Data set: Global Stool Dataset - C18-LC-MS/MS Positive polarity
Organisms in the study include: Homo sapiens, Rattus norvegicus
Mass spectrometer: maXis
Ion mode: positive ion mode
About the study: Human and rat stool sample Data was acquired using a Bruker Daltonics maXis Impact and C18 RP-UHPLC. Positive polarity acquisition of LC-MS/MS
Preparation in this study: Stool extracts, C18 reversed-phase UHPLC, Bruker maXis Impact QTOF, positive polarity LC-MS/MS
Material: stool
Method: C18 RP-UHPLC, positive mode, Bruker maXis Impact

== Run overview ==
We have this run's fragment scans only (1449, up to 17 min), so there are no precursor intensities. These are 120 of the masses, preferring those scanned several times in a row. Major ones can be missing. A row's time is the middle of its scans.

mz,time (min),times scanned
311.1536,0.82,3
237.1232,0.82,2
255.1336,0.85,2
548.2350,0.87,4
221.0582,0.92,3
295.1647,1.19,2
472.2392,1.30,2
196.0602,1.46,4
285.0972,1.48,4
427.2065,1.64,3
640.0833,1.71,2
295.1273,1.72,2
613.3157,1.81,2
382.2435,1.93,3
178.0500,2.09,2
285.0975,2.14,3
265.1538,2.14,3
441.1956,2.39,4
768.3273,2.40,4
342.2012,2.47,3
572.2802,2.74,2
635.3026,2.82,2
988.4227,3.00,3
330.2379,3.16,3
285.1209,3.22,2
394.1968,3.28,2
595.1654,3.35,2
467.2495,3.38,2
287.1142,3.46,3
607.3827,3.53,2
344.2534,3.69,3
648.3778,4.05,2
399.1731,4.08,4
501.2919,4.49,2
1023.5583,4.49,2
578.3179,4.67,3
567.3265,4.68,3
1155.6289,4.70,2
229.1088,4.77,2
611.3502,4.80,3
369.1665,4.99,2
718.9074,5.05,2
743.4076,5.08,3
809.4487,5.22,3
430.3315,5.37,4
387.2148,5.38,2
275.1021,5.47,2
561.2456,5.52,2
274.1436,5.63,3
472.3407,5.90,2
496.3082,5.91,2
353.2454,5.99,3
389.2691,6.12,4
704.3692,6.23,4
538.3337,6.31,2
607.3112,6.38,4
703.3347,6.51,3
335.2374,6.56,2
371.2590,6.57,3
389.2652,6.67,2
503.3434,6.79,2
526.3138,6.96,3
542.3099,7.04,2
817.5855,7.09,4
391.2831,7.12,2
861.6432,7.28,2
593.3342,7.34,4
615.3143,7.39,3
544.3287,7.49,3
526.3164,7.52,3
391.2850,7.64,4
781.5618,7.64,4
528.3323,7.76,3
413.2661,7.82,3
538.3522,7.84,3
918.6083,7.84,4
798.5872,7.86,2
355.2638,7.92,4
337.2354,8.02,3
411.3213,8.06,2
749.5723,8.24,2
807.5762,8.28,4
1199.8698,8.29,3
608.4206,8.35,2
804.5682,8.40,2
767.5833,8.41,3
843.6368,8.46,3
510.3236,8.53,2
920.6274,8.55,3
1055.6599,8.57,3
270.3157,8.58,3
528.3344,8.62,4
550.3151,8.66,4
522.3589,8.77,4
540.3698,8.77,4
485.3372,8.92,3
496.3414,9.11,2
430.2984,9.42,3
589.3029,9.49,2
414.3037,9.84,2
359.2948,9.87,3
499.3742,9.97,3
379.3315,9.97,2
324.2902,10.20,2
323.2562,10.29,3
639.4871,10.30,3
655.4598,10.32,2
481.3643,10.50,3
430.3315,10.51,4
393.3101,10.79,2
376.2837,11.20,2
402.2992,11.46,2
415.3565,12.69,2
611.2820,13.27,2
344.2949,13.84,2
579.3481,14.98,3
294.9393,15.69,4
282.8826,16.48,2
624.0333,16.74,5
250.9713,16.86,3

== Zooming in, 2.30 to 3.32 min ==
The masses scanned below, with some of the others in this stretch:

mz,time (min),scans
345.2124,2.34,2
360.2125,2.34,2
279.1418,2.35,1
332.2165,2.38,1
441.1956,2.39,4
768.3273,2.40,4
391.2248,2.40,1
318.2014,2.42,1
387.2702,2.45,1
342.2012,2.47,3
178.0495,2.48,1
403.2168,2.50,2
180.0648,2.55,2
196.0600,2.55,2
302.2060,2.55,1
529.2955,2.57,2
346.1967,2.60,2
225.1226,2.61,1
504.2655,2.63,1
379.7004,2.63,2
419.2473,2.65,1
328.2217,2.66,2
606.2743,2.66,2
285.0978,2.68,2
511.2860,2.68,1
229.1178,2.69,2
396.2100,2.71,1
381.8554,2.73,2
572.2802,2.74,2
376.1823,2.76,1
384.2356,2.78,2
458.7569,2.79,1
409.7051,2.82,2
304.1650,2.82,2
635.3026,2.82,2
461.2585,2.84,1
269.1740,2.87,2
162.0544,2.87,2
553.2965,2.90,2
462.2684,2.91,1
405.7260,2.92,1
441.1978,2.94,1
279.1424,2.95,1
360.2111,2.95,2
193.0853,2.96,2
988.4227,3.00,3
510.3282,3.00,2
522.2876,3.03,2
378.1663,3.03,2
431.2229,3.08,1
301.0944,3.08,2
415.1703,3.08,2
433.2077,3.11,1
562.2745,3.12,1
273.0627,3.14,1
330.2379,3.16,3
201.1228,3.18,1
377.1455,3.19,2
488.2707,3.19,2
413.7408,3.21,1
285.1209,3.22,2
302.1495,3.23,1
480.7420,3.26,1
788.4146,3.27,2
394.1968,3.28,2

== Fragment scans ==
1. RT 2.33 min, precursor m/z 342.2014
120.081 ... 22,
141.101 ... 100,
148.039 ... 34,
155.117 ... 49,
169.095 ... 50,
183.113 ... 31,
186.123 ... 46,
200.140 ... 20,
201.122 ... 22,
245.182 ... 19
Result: Ion formula probably C16H28N3O5+. This ion alone may not settle the call. (p = 0.76).
Peaks: 201.122 C9H17N2O3+; 186.123 C8H16N3O2+; 183.113 C9H15N2O2+; 169.095 C8H13N2O2+; 155.117 C8H15N2O+; 148.039 C8H6NO2+; 141.101 C7H13N2O+; 120.081 C8H10N+

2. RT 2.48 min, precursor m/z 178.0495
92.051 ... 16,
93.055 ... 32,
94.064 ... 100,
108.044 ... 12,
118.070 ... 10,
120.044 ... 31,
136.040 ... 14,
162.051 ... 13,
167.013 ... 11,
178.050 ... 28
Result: Likely formula C9H7NO3 ([M+H]+, ion C9H8NO3+). (p = 0.80).
Peaks: 178.050 C9H8NO3+ precursor; 136.040 C7H6NO2+; 120.044 C7H6NO+; 108.044 C6H6NO+; 94.064 C6H8N+; 92.051 C6H6N+

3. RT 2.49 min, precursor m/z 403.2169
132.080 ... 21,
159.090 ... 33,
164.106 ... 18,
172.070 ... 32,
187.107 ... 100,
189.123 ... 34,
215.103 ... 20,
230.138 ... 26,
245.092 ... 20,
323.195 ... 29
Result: By mass alone: 172.070 C6H10N3O3+. Formula: undetermined. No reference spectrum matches.

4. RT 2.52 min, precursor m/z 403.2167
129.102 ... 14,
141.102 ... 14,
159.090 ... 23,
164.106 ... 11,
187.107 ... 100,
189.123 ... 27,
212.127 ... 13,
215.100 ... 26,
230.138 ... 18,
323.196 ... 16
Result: Formula: undetermined. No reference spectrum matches.

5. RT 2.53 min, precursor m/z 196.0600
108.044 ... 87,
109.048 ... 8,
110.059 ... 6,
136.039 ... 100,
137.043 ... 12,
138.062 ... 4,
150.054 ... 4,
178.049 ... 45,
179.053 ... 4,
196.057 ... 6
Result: Formula C9H9NO4, ion [M+H]+. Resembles N-Acetyl Mesalazine (CC(=O)Nc1ccc(O)c(C(=O)O)c1) but not peak for peak; possibly an isomer. Class: Benzenoids / Benzene and substituted derivatives.
Peaks: 178.049 C9H8NO3+; 150.054 C8H8NO2+; 136.039 C7H6NO2+; 110.059 C6H8NO+; 108.044 C6H6NO+

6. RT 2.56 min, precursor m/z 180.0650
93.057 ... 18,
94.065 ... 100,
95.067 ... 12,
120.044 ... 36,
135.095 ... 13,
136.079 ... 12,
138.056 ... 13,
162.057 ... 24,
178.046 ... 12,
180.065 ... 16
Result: Tentatively 4-Acetamidobenzoic acid, CC(=O)Nc1ccc(C(=O)O)cc1 (C9H9NO3, [M+H]+). (p = 0.58).
Structure candidates for C9H9NO3 [M+H]+, most likely first: 4-Acetamidobenzoic acid, CC(=O)Nc1ccc(C(=O)O)cc1: 58%; something else: 42%
Peaks: 180.065 C9H10NO3+ precursor; 120.044 C7H6NO+; 94.065 C6H8N+

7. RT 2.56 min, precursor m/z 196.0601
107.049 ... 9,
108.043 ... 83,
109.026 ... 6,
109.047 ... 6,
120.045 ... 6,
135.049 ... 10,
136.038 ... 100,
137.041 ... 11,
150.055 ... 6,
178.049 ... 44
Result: [M+H]+ of C9H9NO4, probably N-Acetyl Mesalazine, CC(=O)Nc1ccc(O)c(C(=O)O)c1. (p = 0.82). Likely class: Benzene and substituted derivatives.
Structure candidates for C9H9NO4 [M+H]+, most likely first: N-Acetyl Mesalazine, CC(=O)Nc1ccc(O)c(C(=O)O)c1: 82%; something else: 18%
Peaks: 178.049 C9H8NO3+; 150.055 C8H8NO2+; 136.038 C7H6NO2+; 120.045 C7H6NO+; 108.043 C6H6NO+; 107.049 C7H7O+

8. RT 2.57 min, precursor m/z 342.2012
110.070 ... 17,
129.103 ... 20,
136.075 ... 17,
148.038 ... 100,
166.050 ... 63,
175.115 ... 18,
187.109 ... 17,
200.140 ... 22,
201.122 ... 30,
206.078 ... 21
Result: By mass alone: 129.103 C6H13N2O+. Formula: undetermined. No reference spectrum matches.

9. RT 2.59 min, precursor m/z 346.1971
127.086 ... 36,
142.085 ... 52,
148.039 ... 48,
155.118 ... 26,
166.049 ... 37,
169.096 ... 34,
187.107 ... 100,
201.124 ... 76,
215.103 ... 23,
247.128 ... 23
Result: Ion formula probably C15H28N3O6+. (p = 0.56).
Structure candidates for C15H27N3O6 [M+H]+, most likely first: Val-Asp-Ile, CCC(C)C(NC(=O)C(CC(=O)O)NC(=O)C(N)C(C)C)C(=O)O: 8%; Leu-Asp-Val, CC(C)CC(N)C(=O)NC(CC(=O)O)C(=O)NC(C(=O)O)C(C)C: 8%; Val-Asp-Leu, CC(C)CC(NC(=O)C(CC(=O)O)NC(=O)C(N)C(C)C)C(=O)O: 6%; something else: 78%
Peaks: 247.128 C10H19N2O5+; 215.103 C9H15N2O4+; 201.124 C9H17N2O3+; 187.107 C8H15N2O3+; 169.096 C8H13N2O2+; 166.049 C8H8NO3+; 155.118 C8H15N2O+; 148.039 C8H6NO2+; 142.085 C7H12NO2+; 127.086 C6H11N2O+

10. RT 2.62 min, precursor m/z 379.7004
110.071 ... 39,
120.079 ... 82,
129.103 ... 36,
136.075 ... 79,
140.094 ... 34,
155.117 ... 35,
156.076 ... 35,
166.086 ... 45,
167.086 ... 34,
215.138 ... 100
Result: Formula: undetermined. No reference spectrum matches.

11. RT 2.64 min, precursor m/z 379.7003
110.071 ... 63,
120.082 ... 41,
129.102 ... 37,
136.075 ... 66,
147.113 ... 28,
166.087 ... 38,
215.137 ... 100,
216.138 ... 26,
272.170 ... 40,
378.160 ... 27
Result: Formula: undetermined. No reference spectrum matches.

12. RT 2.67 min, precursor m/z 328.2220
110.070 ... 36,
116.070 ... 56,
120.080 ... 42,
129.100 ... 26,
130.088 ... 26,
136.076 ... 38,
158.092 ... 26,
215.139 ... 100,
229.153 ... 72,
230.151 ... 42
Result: Ion formula probably C16H30N3O4+. This scan alone may not settle the call. (p = 0.66).
Peaks: 229.153 C11H21N2O3+; 215.139 C10H19N2O3+; 158.092 C6H12N3O2+; 136.076 C8H10NO+; 129.100 C6H13N2O+; 120.080 C8H10N+; 116.070 C5H10NO2+; 110.070 C5H8N3+

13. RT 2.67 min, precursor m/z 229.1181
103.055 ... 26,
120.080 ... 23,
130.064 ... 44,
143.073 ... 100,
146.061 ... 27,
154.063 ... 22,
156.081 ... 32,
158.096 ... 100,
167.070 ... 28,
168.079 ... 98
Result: Formula: undetermined. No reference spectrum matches.

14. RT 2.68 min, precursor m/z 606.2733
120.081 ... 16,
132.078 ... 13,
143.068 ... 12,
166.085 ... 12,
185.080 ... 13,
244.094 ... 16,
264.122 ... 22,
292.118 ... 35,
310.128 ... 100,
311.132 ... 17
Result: By mass alone: 120.081 C8H10N+. Formula: undetermined. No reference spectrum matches.

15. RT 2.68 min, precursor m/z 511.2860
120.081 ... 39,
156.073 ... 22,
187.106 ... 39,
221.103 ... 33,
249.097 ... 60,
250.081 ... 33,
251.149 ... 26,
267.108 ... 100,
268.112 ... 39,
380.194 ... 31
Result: By mass alone: 120.081 C8H10N+. Formula: undetermined. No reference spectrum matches.

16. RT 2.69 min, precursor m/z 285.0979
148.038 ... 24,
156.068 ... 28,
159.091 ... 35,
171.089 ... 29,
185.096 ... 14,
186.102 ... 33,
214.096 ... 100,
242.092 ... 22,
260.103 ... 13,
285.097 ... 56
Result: Ion formula probably C14H13N4O3+. (p = 0.69).
Peaks: 285.097 C14H13N4O3+ precursor; 242.092 C13H12N3O2+; 214.096 C12H12N3O+; 186.102 C11H12N3+; 171.089 C11H11N2+; 159.091 C10H11N2+; 148.038 C8H6NO2+

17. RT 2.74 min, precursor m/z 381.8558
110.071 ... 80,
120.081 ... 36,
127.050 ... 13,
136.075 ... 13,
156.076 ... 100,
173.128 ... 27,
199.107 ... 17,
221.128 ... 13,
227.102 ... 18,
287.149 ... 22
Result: By mass alone: 120.081 C8H10N+. Formula: undetermined. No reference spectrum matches.

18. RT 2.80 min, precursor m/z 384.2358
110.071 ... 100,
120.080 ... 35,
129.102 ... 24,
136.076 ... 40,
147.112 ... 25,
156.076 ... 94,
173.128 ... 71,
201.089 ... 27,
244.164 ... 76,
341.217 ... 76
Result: Formula: undetermined. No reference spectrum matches.

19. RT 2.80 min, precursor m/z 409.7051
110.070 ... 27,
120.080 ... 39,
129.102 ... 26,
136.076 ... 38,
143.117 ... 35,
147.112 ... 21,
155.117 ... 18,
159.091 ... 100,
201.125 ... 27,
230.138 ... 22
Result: Formula: undetermined. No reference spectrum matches.

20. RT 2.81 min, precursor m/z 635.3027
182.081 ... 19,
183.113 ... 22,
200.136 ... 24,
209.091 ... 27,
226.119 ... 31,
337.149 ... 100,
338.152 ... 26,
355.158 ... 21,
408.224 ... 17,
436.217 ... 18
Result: Tentatively CC(C)C(NC(=O)C(CCC(N)=O)NC(=O)C1CCCN1C(=O)C(N)CCC(=O)O)C(=O)NC(Cc1ccc(O)cc1)C(=O)O or a related isomer (C29H42N6O10, [M+H]+). (p = 0.59).
Peaks: 226.119 C10H16N3O3+; 209.091 C10H13N2O3+; 183.113 C9H15N2O2+; 182.081 C9H12NO3+

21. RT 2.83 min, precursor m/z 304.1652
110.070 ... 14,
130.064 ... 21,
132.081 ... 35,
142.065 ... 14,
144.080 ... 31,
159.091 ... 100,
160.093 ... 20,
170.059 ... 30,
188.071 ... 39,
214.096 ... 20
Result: Tentatively tryptophylvaline, CC(C)C(NC(=O)C(N)Cc1c[nH]c2ccccc12)C(=O)O or a related isomer (C16H21N3O3, [M+H]+). (p = 0.69). Likely class: Carboxylic acids and derivatives.
Peaks: 214.096 C12H12N3O+; 188.071 C11H10NO2+; 170.059 C11H8NO+; 159.091 C10H11N2+; 144.080 C10H10N+; 142.065 C10H8N+; 132.081 C9H10N+; 130.064 C9H8N+; 110.070 C5H8N3+

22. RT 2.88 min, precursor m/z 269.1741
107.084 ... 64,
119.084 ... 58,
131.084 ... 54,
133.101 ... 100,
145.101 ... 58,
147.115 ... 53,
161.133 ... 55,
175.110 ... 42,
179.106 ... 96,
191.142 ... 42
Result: Tentative formulas, best first: C15H25O4+ 0.76. If C15H25O4+: fragment formulas: 191.142 C13H19O+, 179.106 C11H15O2+, 175.110 C12H15O+, 161.133 C12H17+, 147.115 C11H15+, 145.101 C11H13+, 133.101 C10H13+, 131.084 C10H11+, 119.084 C9H11+, 107.084 C8H11+. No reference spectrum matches. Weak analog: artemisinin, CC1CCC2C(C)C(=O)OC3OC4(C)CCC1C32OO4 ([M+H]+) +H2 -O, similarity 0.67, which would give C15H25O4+.

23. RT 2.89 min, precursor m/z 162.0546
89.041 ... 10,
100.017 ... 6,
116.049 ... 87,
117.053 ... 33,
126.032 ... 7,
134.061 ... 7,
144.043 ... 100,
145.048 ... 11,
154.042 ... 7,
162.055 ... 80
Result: Likely formula C9H7NO2 ([M+H]+, ion C9H8NO2+). This scan alone may not settle the call. (p = 0.90).
Structure candidates for C9H7NO2 [M+H]+, most likely first: 2,8-Quinolinediol, O=c1ccc2cccc(O)c2[nH]1: 26%; 3-hydroxy-1H-quinolin-2-one, O=c1[nH]c2ccccc2cc1O: 7%; 2,4-Quinolinediol, Oc1cc(O)c2ccccc2n1: 4%; something else: 63%
Peaks: 162.055 C9H8NO2+ precursor; 144.043 C9H6NO+; 134.061 C8H8NO+; 116.049 C8H6N+

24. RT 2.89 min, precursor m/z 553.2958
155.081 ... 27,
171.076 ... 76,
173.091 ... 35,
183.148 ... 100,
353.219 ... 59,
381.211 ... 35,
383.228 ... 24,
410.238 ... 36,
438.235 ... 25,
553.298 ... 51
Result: Likely formula C25H40N6O8 ([M+H]+, ion C25H41N6O8+). (p = 0.86).
Peaks: 553.298 C25H41N6O8+ precursor; 438.235 C20H32N5O6+; 183.148 C10H19N2O+; 173.091 C7H13N2O3+; 171.076 C7H11N2O3+; 155.081 C7H11N2O2+

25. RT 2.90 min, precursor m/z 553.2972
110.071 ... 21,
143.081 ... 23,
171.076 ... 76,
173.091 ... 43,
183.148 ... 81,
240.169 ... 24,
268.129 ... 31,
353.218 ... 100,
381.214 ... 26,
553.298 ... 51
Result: Likely formula C25H40N6O8 ([M+H]+, ion C25H41N6O8+). (p = 0.88).
Peaks: 553.298 C25H41N6O8+ precursor; 268.129 C12H18N3O4+; 240.169 C12H22N3O2+; 183.148 C10H19N2O+; 173.091 C7H13N2O3+; 171.076 C7H11N2O3+; 143.081 C6H11N2O2+; 110.071 C5H8N3+

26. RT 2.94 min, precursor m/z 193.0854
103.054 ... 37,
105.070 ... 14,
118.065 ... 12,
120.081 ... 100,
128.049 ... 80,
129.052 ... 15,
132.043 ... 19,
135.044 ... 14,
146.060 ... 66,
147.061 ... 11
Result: By mass alone: 120.081 C8H10N+, 118.065 C8H8N+, 105.070 C8H9+, 103.054 C8H7+. Formula: undetermined. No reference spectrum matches.

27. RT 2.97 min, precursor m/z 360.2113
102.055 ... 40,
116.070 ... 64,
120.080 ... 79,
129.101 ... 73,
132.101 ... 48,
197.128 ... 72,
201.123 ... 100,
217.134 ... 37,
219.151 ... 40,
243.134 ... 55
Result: Ion formula probably C16H30N3O6+. This scan alone may not settle the call. (p = 0.82).
Peaks: 243.134 C11H19N2O4+; 217.134 C13H17N2O+; 201.123 C9H17N2O3+; 197.128 C10H17N2O2+; 132.101 C6H14NO2+; 129.101 C6H13N2O+; 120.080 C8H10N+; 116.070 C5H10NO2+; 102.055 C4H8NO2+

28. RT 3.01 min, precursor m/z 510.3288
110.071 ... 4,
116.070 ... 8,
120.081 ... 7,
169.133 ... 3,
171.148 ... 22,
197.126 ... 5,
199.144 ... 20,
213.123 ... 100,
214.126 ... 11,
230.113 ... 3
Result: Likely CC(C)C(N)C(=O)NC(C(=O)NC(C(=O)N1CCCC1C(=O)N1CCCC1C(=O)O)C(C)C)C(C)C or a close isomer (C25H43N5O6, [M+H]+). (p = 0.75). Likely class: Polypeptides.
Peaks: 213.123 C10H17N2O3+; 199.144 C10H19N2O2+; 171.148 C9H19N2O+; 120.081 C8H10N+; 116.070 C5H10NO2+; 110.071 C5H8N3+

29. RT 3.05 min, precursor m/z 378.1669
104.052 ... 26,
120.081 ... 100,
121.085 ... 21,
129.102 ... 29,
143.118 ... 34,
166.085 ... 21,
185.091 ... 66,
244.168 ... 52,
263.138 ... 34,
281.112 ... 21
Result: Ion formula probably C18H24N3O6+. This scan alone may not settle the call. (p = 0.70).
Structure candidates for C18H23N3O6 [M+H]+, most likely first: Asp-Phe-Pro, NC(CC(=O)O)C(=O)NC(Cc1ccccc1)C(=O)N1CCCC1C(=O)O: 15%; Phe-Asp-Pro, NC(Cc1ccccc1)C(=O)NC(CC(=O)O)C(=O)N1CCCC1C(=O)O: 5%; Asp-Pro-Phe, NC(CC(=O)O)C(=O)N1CCCC1C(=O)NC(Cc1ccccc1)C(=O)O: 3%; something else: 77%
Peaks: 281.112 C13H17N2O5+; 263.138 C14H19N2O3+; 244.168 C16H22NO+; 185.091 C8H13N2O3+; 166.085 C9H12NO2+; 143.118 C7H15N2O+; 129.102 C6H13N2O+; 120.081 C8H10N+

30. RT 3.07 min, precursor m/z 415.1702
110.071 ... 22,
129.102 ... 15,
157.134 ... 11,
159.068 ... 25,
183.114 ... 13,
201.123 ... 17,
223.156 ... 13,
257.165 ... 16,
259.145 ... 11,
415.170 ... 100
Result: Formula: undetermined. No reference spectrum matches.

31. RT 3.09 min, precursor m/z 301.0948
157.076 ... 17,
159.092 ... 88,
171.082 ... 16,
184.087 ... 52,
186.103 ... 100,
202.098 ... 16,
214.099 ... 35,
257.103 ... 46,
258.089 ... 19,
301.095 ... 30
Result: Tentatively 2-(7,8-dimethyl-2,4-dioxobenzo[g]pteridin-10-yl)acetic acid, Cc1cc2nc3c(=O)[nH]c(=O)nc-3n(CC(=O)O)c2cc1C (C14H12N4O4, [M+H]+). (p = 0.62). Likely class: Pteridines and derivatives.
Structure candidates for C14H12N4O4 [M+H]+, most likely first: 2-(7,8-dimethyl-2,4-dioxobenzo[g]pteridin-10-yl)acetic acid, Cc1cc2nc3c(=O)[nH]c(=O)nc-3n(CC(=O)O)c2cc1C: 62%; something else: 38%
Peaks: 301.095 C14H13N4O4+ precursor; 257.103 C13H13N4O2+; 202.098 C11H12N3O+; 186.103 C11H12N3+; 159.092 C10H11N2+; 157.076 C10H9N2+

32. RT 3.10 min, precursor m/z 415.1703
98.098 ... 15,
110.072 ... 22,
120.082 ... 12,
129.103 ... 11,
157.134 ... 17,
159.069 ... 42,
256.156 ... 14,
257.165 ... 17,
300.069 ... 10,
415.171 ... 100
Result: By mass alone: 129.103 C6H13N2O+. Formula: undetermined. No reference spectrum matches.

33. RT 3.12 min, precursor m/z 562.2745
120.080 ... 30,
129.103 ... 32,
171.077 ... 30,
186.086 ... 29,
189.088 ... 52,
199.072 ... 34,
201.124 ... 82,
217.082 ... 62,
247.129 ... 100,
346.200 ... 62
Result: By mass alone: 120.080 C8H10N+. Formula: undetermined. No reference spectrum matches.

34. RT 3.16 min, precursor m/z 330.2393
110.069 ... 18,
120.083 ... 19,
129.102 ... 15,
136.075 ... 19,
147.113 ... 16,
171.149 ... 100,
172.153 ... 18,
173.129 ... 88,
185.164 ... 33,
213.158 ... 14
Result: Likely formula C16H31N3O4 ([M+H]+, ion C16H32N3O4+). This scan alone may not settle the call. (p = 0.75).
Structure candidates for C16H31N3O4 [M+H]+, most likely first: Val-Val-Ile, CCC(C)C(NC(=O)C(NC(=O)C(N)C(C)C)C(C)C)C(=O)O: 29%; COC(=O)C(NC(=O)C(NC(=O)C(N)C(C)C)C(C)C)C(C)C: 4%; something else: 67%
Peaks: 213.158 C11H21N2O2+; 185.164 C10H21N2O+; 173.129 C8H17N2O2+; 171.149 C9H19N2O+; 147.113 C6H15N2O2+; 136.075 C8H10NO+; 129.102 C6H13N2O+

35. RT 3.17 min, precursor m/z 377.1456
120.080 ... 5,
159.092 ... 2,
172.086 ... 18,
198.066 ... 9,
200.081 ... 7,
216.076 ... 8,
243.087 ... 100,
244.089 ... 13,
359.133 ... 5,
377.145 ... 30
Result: Level 3: C17H20N4O6 | [M+H]+ | Riboflavin or isomer | Cc1cc2nc3c(=O)[nH]c(=O)nc-3n(CC(O)C(O)C(O)CO)c2cc1C. Belongs to Pteridines and derivatives.
Peaks: 377.145 C17H21N4O6+ precursor; 359.133 C17H19N4O5+; 200.081 C11H10N3O+; 198.066 C11H8N3O+; 172.086 C10H10N3+

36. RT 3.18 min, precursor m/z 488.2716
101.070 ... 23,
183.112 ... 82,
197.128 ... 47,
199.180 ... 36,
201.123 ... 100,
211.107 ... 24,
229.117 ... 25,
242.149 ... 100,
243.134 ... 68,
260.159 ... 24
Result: Likely formula C21H37N5O8 ([M+H]+, ion C21H38N5O8+). (p = 0.96).
Peaks: 260.159 C11H22N3O4+; 243.134 C11H19N2O4+; 242.149 C11H20N3O3+; 229.117 C10H17N2O4+; 211.107 C10H15N2O3+; 201.123 C9H17N2O3+; 199.180 C11H23N2O+; 197.128 C10H17N2O2+; 183.112 C9H15N2O2+; 101.070 C4H9N2O+

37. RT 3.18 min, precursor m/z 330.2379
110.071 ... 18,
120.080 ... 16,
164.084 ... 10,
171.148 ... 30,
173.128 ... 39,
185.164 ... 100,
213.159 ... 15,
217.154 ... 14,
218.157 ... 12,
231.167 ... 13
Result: Ion formula probably C16H32N3O4+. (p = 0.80).
Structure candidates for C16H31N3O4 [M+H]+, most likely first: Leu-Val-Val, CC(C)CC(N)C(=O)NC(C(=O)NC(C(=O)O)C(C)C)C(C)C: 40%; Ile-Val-Val, CCC(C)C(N)C(=O)NC(C(=O)NC(C(=O)O)C(C)C)C(C)C: 11%; Val-Val-Ile, CCC(C)C(NC(=O)C(NC(=O)C(N)C(C)C)C(C)C)C(=O)O: 5%; Val-Ile-Val, CCC(C)C(NC(=O)C(N)C(C)C)C(=O)NC(C(=O)O)C(C)C: 5%; Val-Leu-Val, CC(C)CC(NC(=O)C(N)C(C)C)C(=O)NC(C(=O)O)C(C)C: 3%; something else: 36%
Peaks: 231.167 C11H23N2O3+; 217.154 C10H21N2O3+; 213.159 C11H21N2O2+; 185.164 C10H21N2O+; 173.128 C8H17N2O2+; 171.148 C9H19N2O+; 120.080 C8H10N+; 110.071 C5H8N3+

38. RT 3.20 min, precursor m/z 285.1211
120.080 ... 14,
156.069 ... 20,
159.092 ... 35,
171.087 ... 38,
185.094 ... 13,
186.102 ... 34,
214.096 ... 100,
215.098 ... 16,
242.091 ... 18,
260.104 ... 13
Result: Tentative formulas, best first: C16H17N2O3+ 0.57. Top candidate: [M+H]+ of C16H16N2O3. If C16H17N2O3+: fragment formulas: 185.094 C13H13O+, 159.092 C10H11N2+, 120.080 C8H10N+. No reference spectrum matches.

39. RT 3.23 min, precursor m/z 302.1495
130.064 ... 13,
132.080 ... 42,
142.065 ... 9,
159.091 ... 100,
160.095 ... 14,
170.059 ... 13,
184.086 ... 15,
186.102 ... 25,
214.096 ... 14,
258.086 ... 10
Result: Likely trp-pro, NC(Cc1c[nH]c2ccccc12)C(=O)N1CCCC1C(=O)O or a close isomer (C16H19N3O3, [M+H]+). (p = 0.78). Likely class: Carboxylic acids and derivatives.
Peaks: 258.086 C13H12N3O3+; 214.096 C12H12N3O+; 186.102 C11H12N3+; 184.086 C11H10N3+; 170.059 C11H8NO+; 159.091 C10H11N2+; 142.065 C10H8N+; 132.080 C9H10N+; 130.064 C9H8N+

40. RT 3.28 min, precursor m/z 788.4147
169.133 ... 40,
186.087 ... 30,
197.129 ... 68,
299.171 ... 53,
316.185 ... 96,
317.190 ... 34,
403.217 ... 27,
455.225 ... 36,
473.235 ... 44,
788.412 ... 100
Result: Ion formula probably C33H58N9O13+. (p = 0.68).
Peaks: 788.412 C33H58N9O13+ precursor; 197.129 C10H17N2O2+; 186.087 C7H12N3O3+; 169.133 C9H17N2O+

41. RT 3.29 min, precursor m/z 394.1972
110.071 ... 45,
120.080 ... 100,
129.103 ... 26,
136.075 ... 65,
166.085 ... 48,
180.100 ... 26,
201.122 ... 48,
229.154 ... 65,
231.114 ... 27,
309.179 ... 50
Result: Ion formula probably C19H28N3O6+. This scan alone may not settle the call. (p = 0.73).
Structure candidates for C19H27N3O6 [M+H]+, most likely first: Leu-Asp-Phe, CC(C)CC(N)C(=O)NC(CC(=O)O)C(=O)NC(Cc1ccccc1)C(=O)O: 12%; Ile-Asp-Phe, CCC(C)C(N)C(=O)NC(CC(=O)O)C(=O)NC(Cc1ccccc1)C(=O)O: 8%; something else: 80%
Peaks: 309.179 C16H25N2O4+; 229.154 C11H21N2O3+; 201.122 C9H17N2O3+; 180.100 C10H14NO2+; 166.085 C9H12NO2+; 136.075 C8H10NO+; 129.103 C6H13N2O+; 120.080 C8H10N+; 110.071 C5H8N3+

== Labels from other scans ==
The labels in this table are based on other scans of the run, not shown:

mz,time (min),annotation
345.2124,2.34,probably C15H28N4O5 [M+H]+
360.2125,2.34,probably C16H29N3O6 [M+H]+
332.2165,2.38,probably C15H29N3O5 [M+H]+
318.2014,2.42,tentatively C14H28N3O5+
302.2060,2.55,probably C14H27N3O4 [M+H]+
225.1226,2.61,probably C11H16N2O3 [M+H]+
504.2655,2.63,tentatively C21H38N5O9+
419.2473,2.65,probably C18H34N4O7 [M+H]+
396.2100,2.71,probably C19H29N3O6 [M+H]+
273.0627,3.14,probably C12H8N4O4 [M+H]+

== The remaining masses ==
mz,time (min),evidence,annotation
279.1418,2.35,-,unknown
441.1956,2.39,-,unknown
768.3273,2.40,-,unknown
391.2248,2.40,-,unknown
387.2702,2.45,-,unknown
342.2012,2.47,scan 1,tentatively C16H28N3O5+
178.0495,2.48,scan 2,probably C9H7NO3 [M+H]+
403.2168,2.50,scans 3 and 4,unknown
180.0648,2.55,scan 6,"tentatively 4-Acetamidobenzoic acid, C9H9NO3 [M+H]+"
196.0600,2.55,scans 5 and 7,"likely N-Acetyl Mesalazine, C9H9NO4 [M+H]+"
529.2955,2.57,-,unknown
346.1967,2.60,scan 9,tentatively C15H28N3O6+
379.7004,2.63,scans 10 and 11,unknown
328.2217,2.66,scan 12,tentatively C16H30N3O4+
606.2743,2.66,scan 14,unknown
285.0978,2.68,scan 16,tentatively C14H13N4O3+
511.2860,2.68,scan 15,unknown
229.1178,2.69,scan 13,unknown
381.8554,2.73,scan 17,unknown
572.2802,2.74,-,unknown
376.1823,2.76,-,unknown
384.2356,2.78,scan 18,unknown
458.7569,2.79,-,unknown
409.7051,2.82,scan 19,unknown
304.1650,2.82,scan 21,"tentatively tryptophylvaline or an isomer, C16H21N3O3 [M+H]+"
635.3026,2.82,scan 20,"tentatively CC(C)C(NC(=O)C(CCC(N)=O)NC(=O)C1CCCN1C(=O)C(N)CCC(=O)O)C(=O)NC(Cc1ccc(O)cc1)C(=O)O or an isomer, C29H42N6O10 [M+H]+"
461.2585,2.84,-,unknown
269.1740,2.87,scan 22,unknown
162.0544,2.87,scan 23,probably C9H7NO2 [M+H]+
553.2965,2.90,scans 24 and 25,probably C25H40N6O8 [M+H]+
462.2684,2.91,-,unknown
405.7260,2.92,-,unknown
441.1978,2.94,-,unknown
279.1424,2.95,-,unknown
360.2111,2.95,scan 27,tentatively C16H30N3O6+
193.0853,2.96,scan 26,unknown
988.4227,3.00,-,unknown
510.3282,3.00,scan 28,"likely CC(C)C(N)C(=O)NC(C(=O)NC(C(=O)N1CCCC1C(=O)N1CCCC1C(=O)O)C(C)C)C(C)C or an isomer, C25H43N5O6 [M+H]+"
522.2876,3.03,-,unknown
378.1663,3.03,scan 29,tentatively C18H24N3O6+
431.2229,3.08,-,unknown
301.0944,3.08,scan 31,"tentatively 2-(7,8-dimethyl-2,4-dioxobenzo[g]pteridin-10-yl)acetic acid, C14H12N4O4 [M+H]+"
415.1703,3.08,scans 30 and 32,unknown
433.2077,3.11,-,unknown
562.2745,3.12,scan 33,unknown
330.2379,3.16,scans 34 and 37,probably C16H31N3O4 [M+H]+
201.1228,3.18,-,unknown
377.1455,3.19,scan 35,"tentatively Riboflavin or an isomer, C17H20N4O6 [M+H]+"
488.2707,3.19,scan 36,probably C21H37N5O8 [M+H]+
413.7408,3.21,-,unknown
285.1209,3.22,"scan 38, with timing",probably [M+H-NH3]+ of the molecule that gives 302.1495 (likely trp-pro or an isomer)
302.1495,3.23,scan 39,"likely trp-pro or an isomer, C16H19N3O3 [M+H]+"
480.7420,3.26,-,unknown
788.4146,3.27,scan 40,tentatively C33H58N9O13+
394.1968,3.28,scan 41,tentatively C19H28N3O6+

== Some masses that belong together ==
- At 3.23 min, 2 masses probably come from one molecule, likely trp-pro or an isomer (C16H19N3O3): 302.1495 [M+H]+ and 285.1209 [M+H-NH3]+.